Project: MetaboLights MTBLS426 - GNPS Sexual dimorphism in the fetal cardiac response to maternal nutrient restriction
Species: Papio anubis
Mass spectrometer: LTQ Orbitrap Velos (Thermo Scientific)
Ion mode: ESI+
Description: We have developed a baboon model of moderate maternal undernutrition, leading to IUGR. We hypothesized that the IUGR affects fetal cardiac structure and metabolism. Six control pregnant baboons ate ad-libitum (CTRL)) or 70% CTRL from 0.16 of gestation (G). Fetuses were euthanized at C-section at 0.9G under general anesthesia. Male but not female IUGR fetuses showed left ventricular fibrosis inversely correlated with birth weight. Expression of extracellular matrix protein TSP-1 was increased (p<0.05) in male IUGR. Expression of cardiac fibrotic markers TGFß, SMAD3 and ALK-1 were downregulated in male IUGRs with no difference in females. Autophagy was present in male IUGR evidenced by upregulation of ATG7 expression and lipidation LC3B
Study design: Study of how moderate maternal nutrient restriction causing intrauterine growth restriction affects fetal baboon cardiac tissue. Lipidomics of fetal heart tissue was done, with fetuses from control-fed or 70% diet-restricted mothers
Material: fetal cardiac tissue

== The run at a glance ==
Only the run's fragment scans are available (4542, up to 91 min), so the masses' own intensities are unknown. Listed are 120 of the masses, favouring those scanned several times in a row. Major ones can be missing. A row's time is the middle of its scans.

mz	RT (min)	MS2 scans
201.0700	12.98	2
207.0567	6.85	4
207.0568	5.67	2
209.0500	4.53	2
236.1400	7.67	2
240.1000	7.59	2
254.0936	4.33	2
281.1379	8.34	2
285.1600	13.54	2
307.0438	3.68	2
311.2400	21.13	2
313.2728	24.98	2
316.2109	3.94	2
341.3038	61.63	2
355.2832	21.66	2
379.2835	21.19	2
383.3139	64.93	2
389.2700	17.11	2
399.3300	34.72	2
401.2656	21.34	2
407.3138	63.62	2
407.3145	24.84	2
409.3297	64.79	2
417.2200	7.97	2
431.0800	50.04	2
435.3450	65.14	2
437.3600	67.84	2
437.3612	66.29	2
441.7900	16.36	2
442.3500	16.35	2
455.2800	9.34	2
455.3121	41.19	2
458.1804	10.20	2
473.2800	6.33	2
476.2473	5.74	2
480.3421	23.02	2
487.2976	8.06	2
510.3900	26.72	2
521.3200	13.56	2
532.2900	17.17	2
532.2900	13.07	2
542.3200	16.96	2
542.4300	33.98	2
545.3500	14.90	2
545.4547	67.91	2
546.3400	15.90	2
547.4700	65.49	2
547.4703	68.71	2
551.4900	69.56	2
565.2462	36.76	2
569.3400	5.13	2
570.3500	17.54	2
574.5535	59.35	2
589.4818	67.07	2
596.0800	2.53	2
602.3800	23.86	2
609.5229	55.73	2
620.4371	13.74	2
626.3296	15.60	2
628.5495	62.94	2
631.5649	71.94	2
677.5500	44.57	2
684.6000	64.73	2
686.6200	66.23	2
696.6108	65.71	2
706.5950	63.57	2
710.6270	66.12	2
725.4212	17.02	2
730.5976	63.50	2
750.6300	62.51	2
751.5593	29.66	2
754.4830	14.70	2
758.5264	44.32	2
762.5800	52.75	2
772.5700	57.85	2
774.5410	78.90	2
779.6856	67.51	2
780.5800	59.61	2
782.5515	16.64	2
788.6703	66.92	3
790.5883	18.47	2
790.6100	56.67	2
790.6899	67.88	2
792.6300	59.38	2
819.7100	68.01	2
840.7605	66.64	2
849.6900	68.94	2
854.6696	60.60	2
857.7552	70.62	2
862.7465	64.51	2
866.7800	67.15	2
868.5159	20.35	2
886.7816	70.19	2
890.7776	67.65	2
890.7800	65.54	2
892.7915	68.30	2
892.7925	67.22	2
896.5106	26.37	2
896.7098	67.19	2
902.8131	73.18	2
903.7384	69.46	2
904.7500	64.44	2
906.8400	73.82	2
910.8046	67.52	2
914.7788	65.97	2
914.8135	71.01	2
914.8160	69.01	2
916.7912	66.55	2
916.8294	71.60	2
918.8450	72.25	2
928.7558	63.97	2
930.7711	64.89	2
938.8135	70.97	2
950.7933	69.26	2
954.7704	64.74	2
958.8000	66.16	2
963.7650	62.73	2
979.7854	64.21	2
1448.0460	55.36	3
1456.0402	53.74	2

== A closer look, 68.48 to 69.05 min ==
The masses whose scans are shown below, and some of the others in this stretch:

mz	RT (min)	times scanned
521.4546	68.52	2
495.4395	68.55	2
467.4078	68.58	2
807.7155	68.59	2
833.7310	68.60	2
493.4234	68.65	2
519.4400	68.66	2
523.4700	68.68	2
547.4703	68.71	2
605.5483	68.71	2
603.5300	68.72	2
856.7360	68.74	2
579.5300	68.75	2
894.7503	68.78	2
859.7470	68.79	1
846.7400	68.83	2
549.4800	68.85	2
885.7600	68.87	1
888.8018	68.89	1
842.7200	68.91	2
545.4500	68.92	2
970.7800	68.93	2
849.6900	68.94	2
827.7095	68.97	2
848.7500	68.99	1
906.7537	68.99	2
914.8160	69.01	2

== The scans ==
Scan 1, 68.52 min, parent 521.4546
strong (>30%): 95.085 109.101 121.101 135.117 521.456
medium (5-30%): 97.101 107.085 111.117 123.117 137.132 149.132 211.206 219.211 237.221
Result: Composition C33H61O4+; not identified further. Class: Glycerolipids.
Fragment ions:
- 95.085 C7H11+
- 97.101 C7H13+
- 107.085 C8H11+
- 109.101 C8H13+
- 111.117 C8H15+
- 121.101 C9H13+
- 123.117 C9H15+
- 135.117 C10H15+
- 137.132 C10H17+
- 149.132 C11H17+
- 211.206 C14H27O+
- 219.211 C16H27+
- 237.221 C16H29O+
- 521.456 C33H61O4+ (precursor)

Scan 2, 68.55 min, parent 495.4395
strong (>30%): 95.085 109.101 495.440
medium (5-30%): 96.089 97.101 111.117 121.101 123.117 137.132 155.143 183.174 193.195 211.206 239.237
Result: Ion formula probably C31H59O4+.
Fragment ions:
- 95.085 C7H11+
- 97.101 C7H13+
- 109.101 C8H13+
- 111.117 C8H15+
- 121.101 C9H13+
- 123.117 C9H15+
- 137.132 C10H17+
- 155.143 C10H19O+
- 183.174 C12H23O+
- 193.195 C14H25+
- 211.206 C14H27O+
- 239.237 C16H31O+
- 495.440 C31H59O4+ (precursor)

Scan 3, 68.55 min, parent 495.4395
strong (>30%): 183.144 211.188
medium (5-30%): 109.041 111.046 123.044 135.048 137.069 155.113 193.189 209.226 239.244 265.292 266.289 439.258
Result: Composition C31H59O4+; not identified further. This scan alone may not settle the call. Much of the strong signal is not assigned to this ion.

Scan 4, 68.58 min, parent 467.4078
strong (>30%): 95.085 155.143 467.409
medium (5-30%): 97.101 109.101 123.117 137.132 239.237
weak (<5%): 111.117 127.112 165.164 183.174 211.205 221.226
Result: Ion formula probably C29H55O4+.
Fragment ions:
- 95.085 C7H11+
- 97.101 C7H13+
- 109.101 C8H13+
- 111.117 C8H15+
- 123.117 C9H15+
- 127.112 C8H15O+
- 137.132 C10H17+
- 155.143 C10H19O+
- 165.164 C12H21+
- 183.174 C12H23O+
- 211.205 C14H27O+
- 221.226 C16H29+
- 239.237 C16H31O+
- 467.409 C29H55O4+ (precursor)

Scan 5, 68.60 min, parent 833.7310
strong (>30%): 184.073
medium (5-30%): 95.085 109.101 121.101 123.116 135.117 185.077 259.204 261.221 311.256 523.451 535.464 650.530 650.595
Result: Fragments with one fitting formula: 135.117 C10H15+, 123.116 C9H15+, 121.101 C9H13+, 109.101 C8H13+, 95.085 C7H11+.

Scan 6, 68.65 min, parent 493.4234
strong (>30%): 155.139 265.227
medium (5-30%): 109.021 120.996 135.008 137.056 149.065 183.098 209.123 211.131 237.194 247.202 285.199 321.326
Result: Composition C31H57O4+; not identified further. This scan alone may not settle the call. Much of the strong signal is not assigned to this ion.

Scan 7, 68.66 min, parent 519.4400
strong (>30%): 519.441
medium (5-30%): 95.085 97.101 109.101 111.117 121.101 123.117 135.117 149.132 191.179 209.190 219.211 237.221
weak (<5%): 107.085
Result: Composition C33H59O4+; not identified further. Class: Glycerolipids.
Fragment ions:
- 95.085 C7H11+
- 97.101 C7H13+
- 107.085 C8H11+
- 109.101 C8H13+
- 111.117 C8H15+
- 121.101 C9H13+
- 123.117 C9H15+
- 135.117 C10H15+
- 149.132 C11H17+
- 191.179 C14H23+
- 209.190 C14H25O+
- 219.211 C16H27+
- 237.221 C16H29O+
- 519.441 C33H59O4+ (precursor)

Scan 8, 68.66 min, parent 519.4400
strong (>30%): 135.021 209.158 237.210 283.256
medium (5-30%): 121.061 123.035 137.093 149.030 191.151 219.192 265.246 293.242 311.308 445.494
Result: Composition C33H59O4+; not identified further. This scan alone may not settle the call. Much of the strong signal is not assigned to this ion.

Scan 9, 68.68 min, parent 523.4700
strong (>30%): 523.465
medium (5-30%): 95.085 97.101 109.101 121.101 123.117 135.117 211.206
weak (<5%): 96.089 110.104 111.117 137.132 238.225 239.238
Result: Ranked ion formulas (unconfirmed): C33H63O4+ 0.43. Fragments with one fitting formula: 137.132 C10H17+, 135.117 C10H15+, 123.117 C9H15+, 121.101 C9H13+, 111.117 C8H15+, 109.101 C8H13+, 97.101 C7H13+, 95.085 C7H11+.

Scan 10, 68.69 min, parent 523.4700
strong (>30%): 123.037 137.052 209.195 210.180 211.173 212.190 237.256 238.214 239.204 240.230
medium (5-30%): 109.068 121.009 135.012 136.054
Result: Ion formula probably C33H63O4+. This scan alone may not settle the call.

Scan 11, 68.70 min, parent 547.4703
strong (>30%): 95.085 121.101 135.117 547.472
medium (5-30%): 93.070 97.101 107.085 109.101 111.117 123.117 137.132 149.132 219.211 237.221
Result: Composition C35H63O4+; not identified further. Class: Glycerolipids.
Fragment ions:
- 93.070 C7H9+
- 95.085 C7H11+
- 97.101 C7H13+
- 107.085 C8H11+
- 109.101 C8H13+
- 111.117 C8H15+
- 121.101 C9H13+
- 123.117 C9H15+
- 135.117 C10H15+
- 137.132 C10H17+
- 149.132 C11H17+
- 219.211 C16H27+
- 237.221 C16H29O+
- 547.472 C35H63O4+ (precursor)

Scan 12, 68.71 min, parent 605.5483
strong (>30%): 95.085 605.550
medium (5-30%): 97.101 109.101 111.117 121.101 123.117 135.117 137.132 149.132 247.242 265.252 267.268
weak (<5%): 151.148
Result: C39H73O4+; most likely C39H74O5 as [M+H-H2O]+. No structure assigned. Class: Glycerolipids.
Fragment ions:
- 95.085 C7H11+
- 97.101 C7H13+
- 109.101 C8H13+
- 111.117 C8H15+
- 121.101 C9H13+
- 123.117 C9H15+
- 135.117 C10H15+
- 137.132 C10H17+
- 149.132 C11H17+
- 151.148 C11H19+
- 247.242 C18H31+
- 265.252 C18H33O+
- 267.268 C18H35O+
- 605.550 C39H73O4+ (precursor)

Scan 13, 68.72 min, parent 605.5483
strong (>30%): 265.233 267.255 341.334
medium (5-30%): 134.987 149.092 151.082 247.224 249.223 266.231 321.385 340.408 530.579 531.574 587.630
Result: Composition C39H73O4+; not identified further. This scan alone may not settle the call. Much of the strong signal is not assigned to this ion.

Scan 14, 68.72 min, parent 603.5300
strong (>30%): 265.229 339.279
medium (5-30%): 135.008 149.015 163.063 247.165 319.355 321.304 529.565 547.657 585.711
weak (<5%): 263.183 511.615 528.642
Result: Composition C39H71O4+; not identified further. This scan alone may not settle the call. Much of the strong signal is not assigned to this ion.

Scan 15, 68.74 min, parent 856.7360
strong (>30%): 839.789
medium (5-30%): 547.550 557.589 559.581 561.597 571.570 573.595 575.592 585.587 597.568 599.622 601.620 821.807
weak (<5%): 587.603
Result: Ion formula probably C54H98NO6+.

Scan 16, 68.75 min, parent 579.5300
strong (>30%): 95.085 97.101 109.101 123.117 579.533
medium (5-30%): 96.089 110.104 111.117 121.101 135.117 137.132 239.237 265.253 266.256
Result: Ranked ion formulas (unconfirmed): C37H71O4+ 0.27. Fragments with one fitting formula: 137.132 C10H17+, 135.117 C10H15+, 123.117 C9H15+, 121.101 C9H13+, 111.117 C8H15+, 109.101 C8H13+, 97.101 C7H13+, 95.085 C7H11+.

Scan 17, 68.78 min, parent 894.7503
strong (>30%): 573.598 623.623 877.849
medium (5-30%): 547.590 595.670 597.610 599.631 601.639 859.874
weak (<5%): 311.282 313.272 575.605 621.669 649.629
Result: Ion formula probably C57H100NO6+.

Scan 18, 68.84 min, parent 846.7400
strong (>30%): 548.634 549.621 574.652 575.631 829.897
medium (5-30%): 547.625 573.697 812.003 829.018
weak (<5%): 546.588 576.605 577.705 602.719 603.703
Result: Ion formula probably C53H98NO6+. What was isolated is the M+2 isotope of that ion.

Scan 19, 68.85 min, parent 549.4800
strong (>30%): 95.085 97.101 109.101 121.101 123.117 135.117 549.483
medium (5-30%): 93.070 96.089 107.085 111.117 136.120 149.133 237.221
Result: Fragments with one fitting formula: 149.133 C11H17+, 135.117 C10H15+, 123.117 C9H15+, 121.101 C9H13+, 111.117 C8H15+, 109.101 C8H13+, 107.085 C8H11+, 97.101 C7H13+, 95.085 C7H11+, 93.070 C7H9+.

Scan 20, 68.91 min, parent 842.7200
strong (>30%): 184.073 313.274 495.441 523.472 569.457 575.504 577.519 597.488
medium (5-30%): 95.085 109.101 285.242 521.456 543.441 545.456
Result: triacylglycerol; TG 50:5; C53H92O6; [M+NH4]+.
Fragment ions:
- 95.085 C7H11+
- 109.101 C8H13+
- 285.242 C17H33O3+
- 313.274 C19H37O3+
- 495.441 C31H59O4+
- 521.456 C33H61O4+
- 523.472 C33H63O4+
- 543.441 C35H59O4+
- 545.456 C35H61O4+
- 569.457 C37H61O4+
- 575.504 C37H67O4+
- 577.519 C37H69O4+
- 597.488 C39H65O4+

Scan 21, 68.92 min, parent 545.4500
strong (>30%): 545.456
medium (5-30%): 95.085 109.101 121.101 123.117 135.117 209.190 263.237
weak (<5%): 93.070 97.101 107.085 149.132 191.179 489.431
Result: Ranked ion formulas (unconfirmed): C30H61N2O6+ 0.46. Fragments with one fitting formula: 149.132 C11H17+, 135.117 C10H15+, 123.117 C9H15+, 121.101 C9H13+, 109.101 C8H13+, 107.085 C8H11+, 97.101 C7H13+, 95.085 C7H11+, 93.070 C7H9+.

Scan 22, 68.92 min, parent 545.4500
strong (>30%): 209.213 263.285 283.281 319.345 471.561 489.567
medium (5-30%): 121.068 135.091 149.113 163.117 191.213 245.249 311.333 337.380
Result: Fragments with one fitting formula: 135.091 C8H11N2+.

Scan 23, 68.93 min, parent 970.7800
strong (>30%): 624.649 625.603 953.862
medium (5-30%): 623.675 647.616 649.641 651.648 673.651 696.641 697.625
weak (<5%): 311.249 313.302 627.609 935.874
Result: Composition C63H104NO6+; not identified further. This scan alone may not settle the call.

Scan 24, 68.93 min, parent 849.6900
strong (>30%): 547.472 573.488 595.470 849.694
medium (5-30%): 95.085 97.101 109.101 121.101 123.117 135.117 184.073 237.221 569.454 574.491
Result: Ion formula probably C53H94NaO6+.
Fragment ions:
- 95.085 C7H11+
- 97.101 C7H13+
- 109.101 C8H13+
- 121.101 C9H13+
- 123.117 C9H15+
- 135.117 C10H15+
- 237.221 C16H29O+
- 849.694 C53H94NaO6+ (precursor)

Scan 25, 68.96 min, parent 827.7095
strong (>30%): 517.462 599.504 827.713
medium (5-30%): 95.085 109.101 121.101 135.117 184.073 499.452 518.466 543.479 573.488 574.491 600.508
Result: Fragments with one fitting formula: 135.117 C10H15+, 121.101 C9H13+, 109.101 C8H13+, 95.085 C7H11+.

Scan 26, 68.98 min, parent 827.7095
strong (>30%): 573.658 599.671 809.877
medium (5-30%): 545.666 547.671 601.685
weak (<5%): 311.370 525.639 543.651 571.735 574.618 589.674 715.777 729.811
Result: Ion formula probably C53H95O6+. This scan alone may not settle the call.

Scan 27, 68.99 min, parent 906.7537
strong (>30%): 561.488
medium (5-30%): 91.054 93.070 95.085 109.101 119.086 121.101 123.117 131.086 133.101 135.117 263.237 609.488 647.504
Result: Lipid: TG 55:8 (C58H96O6, [M+NH4]+). Sum composition; the individual chains are not resolved.
Fragment ions:
- 91.054 C7H7+
- 93.070 C7H9+
- 95.085 C7H11+
- 109.101 C8H13+
- 119.086 C9H11+
- 121.101 C9H13+
- 123.117 C9H15+
- 131.086 C10H11+
- 133.101 C10H13+
- 135.117 C10H15+
- 263.237 C18H31O+
- 561.488 C36H65O4+
- 609.488 C40H65O4+
- 647.504 C43H67O4+

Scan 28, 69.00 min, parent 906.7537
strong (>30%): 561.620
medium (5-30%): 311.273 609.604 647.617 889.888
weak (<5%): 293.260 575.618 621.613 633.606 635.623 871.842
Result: Composition C58H100NO6+; not identified further. Class: Glycerolipids. This scan alone may not settle the call.
Fragment ions:
- 311.273 C23H35+

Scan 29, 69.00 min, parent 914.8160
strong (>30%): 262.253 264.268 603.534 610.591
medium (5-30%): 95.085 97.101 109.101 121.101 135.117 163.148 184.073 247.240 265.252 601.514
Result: Composition C58H108NO6+; not identified further.
Fragment ions:
- 95.085 C7H11+
- 97.101 C7H13+
- 109.101 C8H13+
- 121.101 C9H13+
- 135.117 C10H15+
- 163.148 C12H19+
- 262.253 C18H32N+
- 264.268 C18H34N+
- 265.252 C18H33O+
- 603.534 C39H71O4+
- 610.591 C42H76NO+

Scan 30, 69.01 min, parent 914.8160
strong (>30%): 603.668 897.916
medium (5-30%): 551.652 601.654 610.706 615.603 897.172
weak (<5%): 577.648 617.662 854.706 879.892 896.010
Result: Ion formula probably C58H108NO6+.

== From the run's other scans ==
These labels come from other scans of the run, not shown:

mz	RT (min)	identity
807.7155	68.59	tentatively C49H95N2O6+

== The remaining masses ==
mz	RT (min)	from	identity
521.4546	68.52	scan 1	C33H61O4+
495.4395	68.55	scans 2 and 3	tentatively C31H59O4+
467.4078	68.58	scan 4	tentatively C29H55O4+
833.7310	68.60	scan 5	no label
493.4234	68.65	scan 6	probably C31H57O4+ (the spectrum may be mixed)
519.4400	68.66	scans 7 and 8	C33H59O4+
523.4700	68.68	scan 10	tentatively C33H63O4+
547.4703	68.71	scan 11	C35H63O4+
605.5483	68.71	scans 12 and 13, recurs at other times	probably C39H74O5 [M+H-H2O]+ (perhaps background, or a peak's tail)
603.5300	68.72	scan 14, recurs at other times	probably C39H71O4+ (the spectrum may be mixed) (perhaps background, or a peak's tail)
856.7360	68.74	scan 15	tentatively C54H98NO6+
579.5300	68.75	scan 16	no label
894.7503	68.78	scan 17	tentatively C57H100NO6+
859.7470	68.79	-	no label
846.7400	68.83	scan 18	perhaps an isotope peak of C53H98NO6+
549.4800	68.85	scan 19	no label
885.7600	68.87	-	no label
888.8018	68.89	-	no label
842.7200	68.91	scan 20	TG 50:5, C53H92O6 [M+NH4]+
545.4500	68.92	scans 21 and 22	no label
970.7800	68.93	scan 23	probably C63H104NO6+
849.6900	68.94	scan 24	tentatively C53H94NaO6+
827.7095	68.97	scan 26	tentatively C53H95O6+
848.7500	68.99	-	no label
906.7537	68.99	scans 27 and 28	TG 55:8, C58H96O6 [M+NH4]+
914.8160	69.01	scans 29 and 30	C58H108NO6+